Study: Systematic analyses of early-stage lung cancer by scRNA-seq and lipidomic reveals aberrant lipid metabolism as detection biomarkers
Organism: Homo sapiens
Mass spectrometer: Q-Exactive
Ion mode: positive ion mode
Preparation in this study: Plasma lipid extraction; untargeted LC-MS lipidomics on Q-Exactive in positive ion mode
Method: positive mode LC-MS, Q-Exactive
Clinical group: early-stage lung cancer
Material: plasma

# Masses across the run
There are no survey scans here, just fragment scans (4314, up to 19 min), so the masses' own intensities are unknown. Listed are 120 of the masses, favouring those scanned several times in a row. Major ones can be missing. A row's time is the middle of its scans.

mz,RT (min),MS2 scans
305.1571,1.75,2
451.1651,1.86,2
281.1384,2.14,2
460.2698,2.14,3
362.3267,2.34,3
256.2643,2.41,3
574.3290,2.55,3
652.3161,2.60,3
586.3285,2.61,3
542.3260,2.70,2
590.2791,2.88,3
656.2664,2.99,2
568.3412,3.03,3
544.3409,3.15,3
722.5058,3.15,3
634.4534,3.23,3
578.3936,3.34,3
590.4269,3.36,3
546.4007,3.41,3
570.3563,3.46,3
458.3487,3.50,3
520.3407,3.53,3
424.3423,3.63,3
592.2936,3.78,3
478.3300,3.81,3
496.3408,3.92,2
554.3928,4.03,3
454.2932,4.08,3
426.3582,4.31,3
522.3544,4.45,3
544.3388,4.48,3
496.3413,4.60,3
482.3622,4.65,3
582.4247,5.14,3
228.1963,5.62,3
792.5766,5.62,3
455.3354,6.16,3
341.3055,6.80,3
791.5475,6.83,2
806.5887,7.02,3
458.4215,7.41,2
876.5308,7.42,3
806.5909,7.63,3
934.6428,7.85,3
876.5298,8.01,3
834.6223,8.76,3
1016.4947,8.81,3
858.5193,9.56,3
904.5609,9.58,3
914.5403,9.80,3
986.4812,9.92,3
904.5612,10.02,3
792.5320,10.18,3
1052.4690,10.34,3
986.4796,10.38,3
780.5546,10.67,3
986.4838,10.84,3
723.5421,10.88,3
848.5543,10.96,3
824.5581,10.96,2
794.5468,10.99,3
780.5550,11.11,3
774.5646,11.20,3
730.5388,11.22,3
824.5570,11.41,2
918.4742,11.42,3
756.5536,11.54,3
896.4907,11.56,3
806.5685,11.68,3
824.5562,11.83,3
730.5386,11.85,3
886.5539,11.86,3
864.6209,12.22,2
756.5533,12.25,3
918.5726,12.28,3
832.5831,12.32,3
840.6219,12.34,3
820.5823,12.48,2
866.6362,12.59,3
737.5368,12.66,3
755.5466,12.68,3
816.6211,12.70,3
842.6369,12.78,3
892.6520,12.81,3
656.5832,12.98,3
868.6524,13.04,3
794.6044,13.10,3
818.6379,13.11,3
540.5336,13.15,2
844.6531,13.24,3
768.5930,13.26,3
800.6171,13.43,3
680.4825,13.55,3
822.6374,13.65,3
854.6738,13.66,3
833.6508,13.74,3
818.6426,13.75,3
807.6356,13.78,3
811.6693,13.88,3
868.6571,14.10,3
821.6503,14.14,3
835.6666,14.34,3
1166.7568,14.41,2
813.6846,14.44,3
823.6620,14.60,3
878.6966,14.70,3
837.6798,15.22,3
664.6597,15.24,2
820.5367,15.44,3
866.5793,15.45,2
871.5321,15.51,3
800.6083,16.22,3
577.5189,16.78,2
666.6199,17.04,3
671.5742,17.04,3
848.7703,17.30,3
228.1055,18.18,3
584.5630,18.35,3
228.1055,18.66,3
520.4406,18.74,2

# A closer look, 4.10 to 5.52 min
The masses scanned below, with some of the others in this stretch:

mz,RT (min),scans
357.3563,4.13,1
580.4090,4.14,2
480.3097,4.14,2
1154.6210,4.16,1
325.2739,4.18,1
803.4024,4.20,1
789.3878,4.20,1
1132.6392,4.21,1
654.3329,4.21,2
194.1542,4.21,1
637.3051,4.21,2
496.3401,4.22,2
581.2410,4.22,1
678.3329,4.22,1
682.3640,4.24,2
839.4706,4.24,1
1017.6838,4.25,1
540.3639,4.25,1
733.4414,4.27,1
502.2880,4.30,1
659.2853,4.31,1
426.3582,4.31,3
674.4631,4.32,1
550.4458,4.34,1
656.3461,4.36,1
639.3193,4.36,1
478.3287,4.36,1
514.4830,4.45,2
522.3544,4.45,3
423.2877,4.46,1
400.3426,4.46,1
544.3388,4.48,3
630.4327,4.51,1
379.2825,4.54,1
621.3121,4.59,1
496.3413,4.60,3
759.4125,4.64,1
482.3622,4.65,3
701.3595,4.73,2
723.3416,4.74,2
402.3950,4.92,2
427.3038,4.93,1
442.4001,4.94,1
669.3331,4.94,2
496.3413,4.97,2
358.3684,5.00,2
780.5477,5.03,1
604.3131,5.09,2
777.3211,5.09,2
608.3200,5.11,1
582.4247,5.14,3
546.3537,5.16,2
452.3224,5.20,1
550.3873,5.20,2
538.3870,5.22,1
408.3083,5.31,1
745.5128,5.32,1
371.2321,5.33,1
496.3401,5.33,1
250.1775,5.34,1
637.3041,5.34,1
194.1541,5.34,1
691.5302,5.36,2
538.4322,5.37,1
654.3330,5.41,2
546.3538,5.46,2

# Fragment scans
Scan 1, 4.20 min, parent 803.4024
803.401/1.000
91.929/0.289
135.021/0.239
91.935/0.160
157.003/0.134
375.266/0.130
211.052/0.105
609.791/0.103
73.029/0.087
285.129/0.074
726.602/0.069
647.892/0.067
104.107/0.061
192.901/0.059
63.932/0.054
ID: By mass alone: 104.107 C5H14NO+, 73.029 C3H5O2+.

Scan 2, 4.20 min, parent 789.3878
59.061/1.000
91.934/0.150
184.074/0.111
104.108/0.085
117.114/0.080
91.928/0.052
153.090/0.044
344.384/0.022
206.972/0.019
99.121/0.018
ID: By mass alone: 117.114 C4H13N4+, 104.108 C5H14NO+, 59.061 C2H7N2+.

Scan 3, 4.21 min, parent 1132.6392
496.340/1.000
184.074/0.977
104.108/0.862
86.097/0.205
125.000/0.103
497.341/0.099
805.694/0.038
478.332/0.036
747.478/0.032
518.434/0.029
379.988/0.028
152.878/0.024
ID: By mass alone: 104.108 C5H14NO+, 86.097 C5H12N+.

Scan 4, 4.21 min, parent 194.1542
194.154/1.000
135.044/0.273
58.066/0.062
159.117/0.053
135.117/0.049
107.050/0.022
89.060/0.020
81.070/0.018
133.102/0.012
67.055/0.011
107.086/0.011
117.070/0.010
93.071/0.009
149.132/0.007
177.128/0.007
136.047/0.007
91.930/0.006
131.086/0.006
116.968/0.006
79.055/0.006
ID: Likely formula C12H19NO ([M+H]+, ion C12H20NO+).

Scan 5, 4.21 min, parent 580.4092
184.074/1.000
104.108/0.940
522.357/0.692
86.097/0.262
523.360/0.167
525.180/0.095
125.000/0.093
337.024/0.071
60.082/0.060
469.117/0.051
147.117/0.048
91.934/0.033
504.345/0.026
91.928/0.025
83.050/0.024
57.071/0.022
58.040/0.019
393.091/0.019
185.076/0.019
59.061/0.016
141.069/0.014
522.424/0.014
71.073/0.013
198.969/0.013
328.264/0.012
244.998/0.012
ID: Tentative composition C28H59N3O7P+. Confidence 0.74.
Peak formulas, by exact mass: 60.082 C3H10N+; 86.097 C5H12N+; 104.108 C5H14NO+; 125.000 C2H6O4P+; 147.117 C11H15+; 522.357 C26H53NO7P+ (C2H6N2 lost)

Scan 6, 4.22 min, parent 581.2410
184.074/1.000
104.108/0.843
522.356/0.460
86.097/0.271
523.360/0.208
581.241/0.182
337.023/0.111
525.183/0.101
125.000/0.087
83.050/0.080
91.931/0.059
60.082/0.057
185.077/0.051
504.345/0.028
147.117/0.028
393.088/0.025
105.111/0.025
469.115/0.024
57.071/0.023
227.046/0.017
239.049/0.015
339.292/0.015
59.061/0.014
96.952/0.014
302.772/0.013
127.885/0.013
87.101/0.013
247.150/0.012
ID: Neutral losses: C4H8 to 525.183. By mass alone: 104.108 C5H14NO+, 86.097 C5H12N+, 83.050 C5H7O+, 60.082 C3H10N+.

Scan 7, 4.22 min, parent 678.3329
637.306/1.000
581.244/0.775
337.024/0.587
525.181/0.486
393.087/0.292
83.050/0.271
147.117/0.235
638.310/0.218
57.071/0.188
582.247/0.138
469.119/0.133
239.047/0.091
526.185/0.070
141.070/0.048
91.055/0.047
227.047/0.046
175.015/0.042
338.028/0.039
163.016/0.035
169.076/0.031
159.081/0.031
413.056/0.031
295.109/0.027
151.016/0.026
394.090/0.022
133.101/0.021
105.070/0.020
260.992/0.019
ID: Tentative composition C35H54NO8P2+. Another ion of the same compound would help confirm this. Confidence 0.69.
Peak formulas, by exact mass: 57.071 C4H9+; 83.050 C5H7O+; 91.055 C7H7+; 141.070 C11H9+; 147.117 C11H15+; 175.015 C6H8O4P+; 227.047 C10H12O4P+; 393.087 C15H23O8P2+; 469.119 C21H27O8P2+; 525.181 C25H35O8P2+; 581.244 C29H43O8P2+ (C6H11N lost); 637.306 C33H51O8P2+ (C2H3N lost)

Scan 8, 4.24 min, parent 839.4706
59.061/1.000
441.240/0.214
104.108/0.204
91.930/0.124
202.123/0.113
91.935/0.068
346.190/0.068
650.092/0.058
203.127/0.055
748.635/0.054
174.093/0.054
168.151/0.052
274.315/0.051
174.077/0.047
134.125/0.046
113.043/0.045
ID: By mass alone: 104.108 C5H14NO+, 59.061 C2H7N2+.

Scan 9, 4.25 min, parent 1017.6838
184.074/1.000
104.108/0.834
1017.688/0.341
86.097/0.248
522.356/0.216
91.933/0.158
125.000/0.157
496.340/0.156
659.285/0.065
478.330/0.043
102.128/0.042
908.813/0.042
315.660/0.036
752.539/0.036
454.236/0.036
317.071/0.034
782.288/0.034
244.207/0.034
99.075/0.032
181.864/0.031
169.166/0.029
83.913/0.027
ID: By mass alone: 104.108 C5H14NO+, 86.097 C5H12N+.

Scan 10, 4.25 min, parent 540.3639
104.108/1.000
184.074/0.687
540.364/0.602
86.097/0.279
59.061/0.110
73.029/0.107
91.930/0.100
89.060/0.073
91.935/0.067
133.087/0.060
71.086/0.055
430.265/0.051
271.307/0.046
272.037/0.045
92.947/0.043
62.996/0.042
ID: By mass alone: 133.087 C6H13O3+, 104.108 C5H14NO+, 89.060 C4H9O2+, 86.097 C5H12N+, 73.029 C3H5O2+, 71.086 C5H11+, 59.061 C2H7N2+.

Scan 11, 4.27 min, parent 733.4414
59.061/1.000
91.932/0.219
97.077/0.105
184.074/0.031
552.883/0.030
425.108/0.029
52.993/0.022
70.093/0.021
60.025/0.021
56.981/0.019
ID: By mass alone: 97.077 C5H9N2+, 59.061 C2H7N2+.

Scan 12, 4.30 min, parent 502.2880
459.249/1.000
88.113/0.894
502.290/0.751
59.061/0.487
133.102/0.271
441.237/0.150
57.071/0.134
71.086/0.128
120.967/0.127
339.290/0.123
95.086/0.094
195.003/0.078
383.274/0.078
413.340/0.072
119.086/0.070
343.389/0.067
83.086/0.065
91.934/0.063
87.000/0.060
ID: A weak lead: LPE 18:1, C23H46NO7P, [M+Na]+. Another ion of the same compound would help confirm this. Confidence 0.67.
Peak formulas, by exact mass: 57.071 C4H9+; 71.086 C5H11+; 83.086 C6H11+; 88.113 C5H14N+; 95.086 C7H11+; 119.086 C9H11+; 133.102 C10H13+; 195.003 C3H9NaO6P+; 383.274 C22H40O3P+; 441.237 C21H39NaO6P+ (C2H7NO lost); 459.249 C21H41NaO7P+ (C2H5N lost); 502.290 C23H46NNaO7P+ (precursor)

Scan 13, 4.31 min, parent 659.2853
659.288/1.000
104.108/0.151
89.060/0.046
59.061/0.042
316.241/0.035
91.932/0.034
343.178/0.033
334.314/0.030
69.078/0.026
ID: Tentative composition C33H50NaO8P2+. Another ion of the same compound would help confirm this.

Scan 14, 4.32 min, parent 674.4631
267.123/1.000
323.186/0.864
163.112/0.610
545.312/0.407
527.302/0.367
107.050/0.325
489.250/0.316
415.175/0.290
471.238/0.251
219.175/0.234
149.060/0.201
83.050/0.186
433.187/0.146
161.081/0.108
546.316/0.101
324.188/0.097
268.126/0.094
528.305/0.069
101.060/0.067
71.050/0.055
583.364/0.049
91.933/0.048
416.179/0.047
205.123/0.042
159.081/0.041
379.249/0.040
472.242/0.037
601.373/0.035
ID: [M+NH4]+ of C39H60O8, probably CC(C)(C)c1cc(CCC(=O)OCC(CO)(CO)COC(=O)CCc2cc(C(C)(C)C)c(O)c(C(C)(C)C)c2)cc(C(C)(C)C)c1O. Confidence 0.76. Likely class: Benzene and substituted derivatives.
Chance of each structure for C39H60O8 [M+NH4]+: CC(C)(C)c1cc(CCC(=O)OCC(CO)(CO)COC(=O)CCc2cc(C(C)(C)C)c(O)c(C(C)(C)C)c2)cc(C(C)(C)C)c1O: 76%; not listed: 24%
Peak formulas, by exact mass: 71.050 C4H7O+; 83.050 C5H7O+; 101.060 C5H9O2+; 107.050 C7H7O+ hydroxybenzyl; 149.060 C9H9O2+; 159.081 C11H11O+; 161.081 C7H13O4+; 163.112 C11H15O+; 205.123 C13H17O2+; 219.175 C15H23O+ (*Cc1cc(C(C)(C)C)c(O)c(C(C)(C)C)c1); 267.123 C14H19O5+; 323.186 C18H27O5+; 433.187 C23H29O8+; 489.250 C27H37O8+; 545.312 C31H45O8+

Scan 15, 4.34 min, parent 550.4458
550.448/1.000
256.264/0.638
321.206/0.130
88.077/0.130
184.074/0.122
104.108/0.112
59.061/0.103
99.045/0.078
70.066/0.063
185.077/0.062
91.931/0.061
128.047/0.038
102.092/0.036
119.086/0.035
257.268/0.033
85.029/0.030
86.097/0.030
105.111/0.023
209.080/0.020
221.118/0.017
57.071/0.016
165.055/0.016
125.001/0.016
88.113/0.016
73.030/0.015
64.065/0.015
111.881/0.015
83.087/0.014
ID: Ranked ion formulas (unconfirmed): C33H60NO5+ 0.58. Assuming C33H60NO5+: peaks explained: 321.206 C19H29O4+, 256.264 C16H34NO+, 119.086 C9H11+, 99.045 C5H7O2+, 85.029 C4H5O2+.

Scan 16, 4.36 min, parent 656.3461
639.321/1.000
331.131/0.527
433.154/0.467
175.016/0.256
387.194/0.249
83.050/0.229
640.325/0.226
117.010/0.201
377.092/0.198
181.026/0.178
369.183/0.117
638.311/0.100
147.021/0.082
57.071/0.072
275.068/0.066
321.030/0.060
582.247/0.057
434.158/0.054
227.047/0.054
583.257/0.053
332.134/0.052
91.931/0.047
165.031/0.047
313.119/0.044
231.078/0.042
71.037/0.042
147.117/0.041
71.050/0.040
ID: Neutral losses: NH3 to 639.321. By mass alone: 83.050 C5H7O+, 57.071 C4H9+.

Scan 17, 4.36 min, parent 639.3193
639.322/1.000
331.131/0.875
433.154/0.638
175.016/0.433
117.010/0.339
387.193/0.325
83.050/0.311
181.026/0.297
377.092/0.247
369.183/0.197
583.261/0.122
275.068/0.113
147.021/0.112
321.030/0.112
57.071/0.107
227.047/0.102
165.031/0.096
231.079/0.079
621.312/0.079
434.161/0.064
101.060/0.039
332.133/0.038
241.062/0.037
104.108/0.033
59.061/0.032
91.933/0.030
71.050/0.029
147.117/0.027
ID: Ranked ion formulas (unconfirmed): C37H43N4O6+ 0.12. Neutral losses: C4H8 to 583.261. By mass alone: 83.050 C5H7O+, 57.071 C4H9+.

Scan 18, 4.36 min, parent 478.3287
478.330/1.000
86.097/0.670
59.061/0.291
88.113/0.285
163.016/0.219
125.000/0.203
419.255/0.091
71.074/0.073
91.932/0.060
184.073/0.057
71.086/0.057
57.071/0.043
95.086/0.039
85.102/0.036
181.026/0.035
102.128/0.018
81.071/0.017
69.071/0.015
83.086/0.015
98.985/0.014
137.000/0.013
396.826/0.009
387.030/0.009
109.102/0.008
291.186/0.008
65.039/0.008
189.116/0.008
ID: Likely the lipid LPC 16:0 (C24H50NO7P, [M+H-H2O]+). Confidence 0.78.
Peak formulas, by exact mass: 57.071 C4H9+; 71.086 C5H11+; 85.102 C6H13+; 86.097 C5H12N+; 88.113 C5H14N+; 95.086 C7H11+; 125.000 C2H6O4P+; 163.016 C5H8O4P+; 181.026 C5H10O5P+; 184.073 C5H15NO4P+; 419.255 C21H40O6P+ (C3H9N lost); 478.330 C24H49NO6P+ (precursor)

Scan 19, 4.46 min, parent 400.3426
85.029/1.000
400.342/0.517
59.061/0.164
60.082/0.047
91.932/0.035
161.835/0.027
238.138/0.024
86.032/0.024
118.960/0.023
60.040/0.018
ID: Composition C23H46NO4+; not identified further. Confidence 0.98. Likely class: Fatty Acyls. A better scan would help confirm this.
Peak formulas, by exact mass: 60.082 C3H10N+; 85.029 C4H5O2+; 400.342 C23H46NO4+ (precursor)

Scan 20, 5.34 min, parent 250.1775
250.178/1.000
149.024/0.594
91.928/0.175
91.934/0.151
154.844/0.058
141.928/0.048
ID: Composition C13H25NNaO2+; not identified further. Another ion of the same compound would help confirm this.

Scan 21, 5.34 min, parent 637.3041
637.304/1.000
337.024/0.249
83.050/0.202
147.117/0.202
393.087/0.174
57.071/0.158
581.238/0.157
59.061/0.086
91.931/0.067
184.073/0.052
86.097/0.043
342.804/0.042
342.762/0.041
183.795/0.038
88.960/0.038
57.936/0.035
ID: Tentative composition C23H46N6NaO13+. A better scan would help confirm this. Confidence 0.76.
Peak formulas, by exact mass: 57.071 C4H9+; 59.061 C2H7N2+; 83.050 C5H7O+; 86.097 C5H12N+; 147.117 C11H15+; 581.238 C19H38N6NaO13+ (C4H8 lost); 637.304 C23H46N6NaO13+ (precursor)

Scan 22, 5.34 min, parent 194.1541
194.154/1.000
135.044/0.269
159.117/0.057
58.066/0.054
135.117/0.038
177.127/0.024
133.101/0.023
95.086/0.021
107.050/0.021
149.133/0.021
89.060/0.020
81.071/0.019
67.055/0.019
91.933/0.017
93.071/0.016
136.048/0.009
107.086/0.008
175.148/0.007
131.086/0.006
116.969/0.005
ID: Likely formula C12H19NO ([M+H]+, ion C12H20NO+).

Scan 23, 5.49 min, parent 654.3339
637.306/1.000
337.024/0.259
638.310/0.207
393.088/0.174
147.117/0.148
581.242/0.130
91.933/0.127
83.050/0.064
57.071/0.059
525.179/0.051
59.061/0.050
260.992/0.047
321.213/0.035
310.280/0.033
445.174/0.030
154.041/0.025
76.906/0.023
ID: Tentatively CC(C)(C)c1ccc(OP2(=O)OCC3(CO2)COP(=O)(Oc2ccc(C(C)(C)C)cc2C(C)(C)C)OC3)c(C(C)(C)C)c1 (C33H50O8P2, [M+NH4]+). Confidence 0.62.
Chance of each structure for C33H50O8P2 [M+NH4]+: CC(C)(C)c1ccc(OP2(=O)OCC3(CO2)COP(=O)(Oc2ccc(C(C)(C)C)cc2C(C)(C)C)OC3)c(C(C)(C)C)c1: 62%; not listed: 38%
Peak formulas, by exact mass: 57.071 C4H9+; 83.050 C5H7O+; 147.117 C11H15+; 393.088 C15H23O8P2+; 525.179 C25H35O8P2+; 637.306 C33H51O8P2+ (NH3 lost)

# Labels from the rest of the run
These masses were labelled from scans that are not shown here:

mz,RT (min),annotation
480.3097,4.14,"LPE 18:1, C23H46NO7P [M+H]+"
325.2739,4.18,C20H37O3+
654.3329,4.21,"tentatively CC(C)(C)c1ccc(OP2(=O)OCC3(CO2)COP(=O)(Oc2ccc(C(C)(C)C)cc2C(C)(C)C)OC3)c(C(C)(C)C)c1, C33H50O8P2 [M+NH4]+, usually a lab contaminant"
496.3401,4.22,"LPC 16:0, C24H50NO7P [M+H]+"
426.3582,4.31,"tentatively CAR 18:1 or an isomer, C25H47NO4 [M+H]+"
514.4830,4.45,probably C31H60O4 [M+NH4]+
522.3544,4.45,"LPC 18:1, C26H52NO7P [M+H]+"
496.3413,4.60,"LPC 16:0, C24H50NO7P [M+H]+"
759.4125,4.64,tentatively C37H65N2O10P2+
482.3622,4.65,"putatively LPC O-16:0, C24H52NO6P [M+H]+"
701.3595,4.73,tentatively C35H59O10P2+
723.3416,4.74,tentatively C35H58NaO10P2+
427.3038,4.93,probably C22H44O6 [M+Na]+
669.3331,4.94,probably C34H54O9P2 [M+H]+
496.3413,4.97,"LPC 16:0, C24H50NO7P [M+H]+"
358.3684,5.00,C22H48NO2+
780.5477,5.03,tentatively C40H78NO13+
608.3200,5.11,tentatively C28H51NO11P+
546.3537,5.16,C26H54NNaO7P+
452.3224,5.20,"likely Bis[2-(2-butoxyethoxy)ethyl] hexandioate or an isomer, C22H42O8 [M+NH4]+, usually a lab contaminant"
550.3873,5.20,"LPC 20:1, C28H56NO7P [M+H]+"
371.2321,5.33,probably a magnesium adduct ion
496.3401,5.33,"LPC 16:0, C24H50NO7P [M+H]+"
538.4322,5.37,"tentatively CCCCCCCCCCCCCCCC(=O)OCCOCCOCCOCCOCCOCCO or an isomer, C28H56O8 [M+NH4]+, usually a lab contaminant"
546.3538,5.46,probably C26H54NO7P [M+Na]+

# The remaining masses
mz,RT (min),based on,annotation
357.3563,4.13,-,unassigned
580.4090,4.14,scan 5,tentatively C28H59N3O7P+
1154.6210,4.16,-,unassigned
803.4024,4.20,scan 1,unassigned
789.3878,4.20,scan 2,unassigned
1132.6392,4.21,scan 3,unassigned
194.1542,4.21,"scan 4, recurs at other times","probably C12H19NO [M+H]+ (perhaps background, or a peak's tail)"
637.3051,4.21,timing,"probably [M+H]+ of the molecule that gives 654.3329 (C33H50O8P2), usually a lab contaminant"
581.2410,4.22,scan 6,unassigned
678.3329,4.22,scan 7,tentatively C35H54NO8P2+
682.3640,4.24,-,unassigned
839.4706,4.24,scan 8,unassigned
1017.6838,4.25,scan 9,unassigned
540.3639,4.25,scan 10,unassigned
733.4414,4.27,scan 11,unassigned
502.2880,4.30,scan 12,"tentatively LPE 18:1, C23H46NO7P [M+Na]+"
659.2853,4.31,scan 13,tentatively C33H50NaO8P2+
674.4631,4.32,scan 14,"likely CC(C)(C)c1cc(CCC(=O)OCC(CO)(CO)COC(=O)CCc2cc(C(C)(C)C)c(O)c(C(C)(C)C)c2)cc(C(C)(C)C)c1O, C39H60O8 [M+NH4]+, usually a lab contaminant"
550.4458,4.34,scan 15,unassigned
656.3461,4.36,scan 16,unassigned
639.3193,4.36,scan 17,unassigned
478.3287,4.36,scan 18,"likely LPC 16:0, C24H50NO7P [M+H-H2O]+"
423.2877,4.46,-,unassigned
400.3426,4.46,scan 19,probably C23H46NO4+
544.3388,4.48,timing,probably [M+Na]+ of the molecule that gives 522.3544 (LPC 18:1)
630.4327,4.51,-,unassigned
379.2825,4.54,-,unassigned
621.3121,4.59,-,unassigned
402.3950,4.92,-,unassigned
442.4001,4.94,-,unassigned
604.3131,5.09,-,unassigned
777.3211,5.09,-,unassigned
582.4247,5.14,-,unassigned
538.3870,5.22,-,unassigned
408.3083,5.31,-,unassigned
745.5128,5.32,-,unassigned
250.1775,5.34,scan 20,probably C13H25NNaO2+
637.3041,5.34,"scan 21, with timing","tentatively C23H46N6NaO13+, though it may just be [M+H]+ of the molecule that gives 654.3330 (C33H50O8P2), usually a lab contaminant"
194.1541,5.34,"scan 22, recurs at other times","probably C12H19NO [M+H]+ (perhaps background, or a peak's tail)"
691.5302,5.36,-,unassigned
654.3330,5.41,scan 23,"tentatively CC(C)(C)c1ccc(OP2(=O)OCC3(CO2)COP(=O)(Oc2ccc(C(C)(C)C)cc2C(C)(C)C)OC3)c(C(C)(C)C)c1, C33H50O8P2 [M+NH4]+, usually a lab contaminant"

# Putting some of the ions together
- At 4.21 min, 2 masses probably come from one molecule, tentatively CC(C)(C)c1ccc(OP2(=O)OCC3(CO2)COP(=O)(Oc2ccc(C(C)(C)C)cc2C(C)(C)C)OC3)c(C(C)(C)C)c1 (C33H50O8P2), usually a lab contaminant: 654.3329 [M+NH4]+ and 637.3051 [M+H]+.
- At 4.45 min, 2 masses probably come from one molecule, LPC 18:1 (C26H52NO7P): 522.3544 [M+H]+ and 544.3388 [M+Na]+.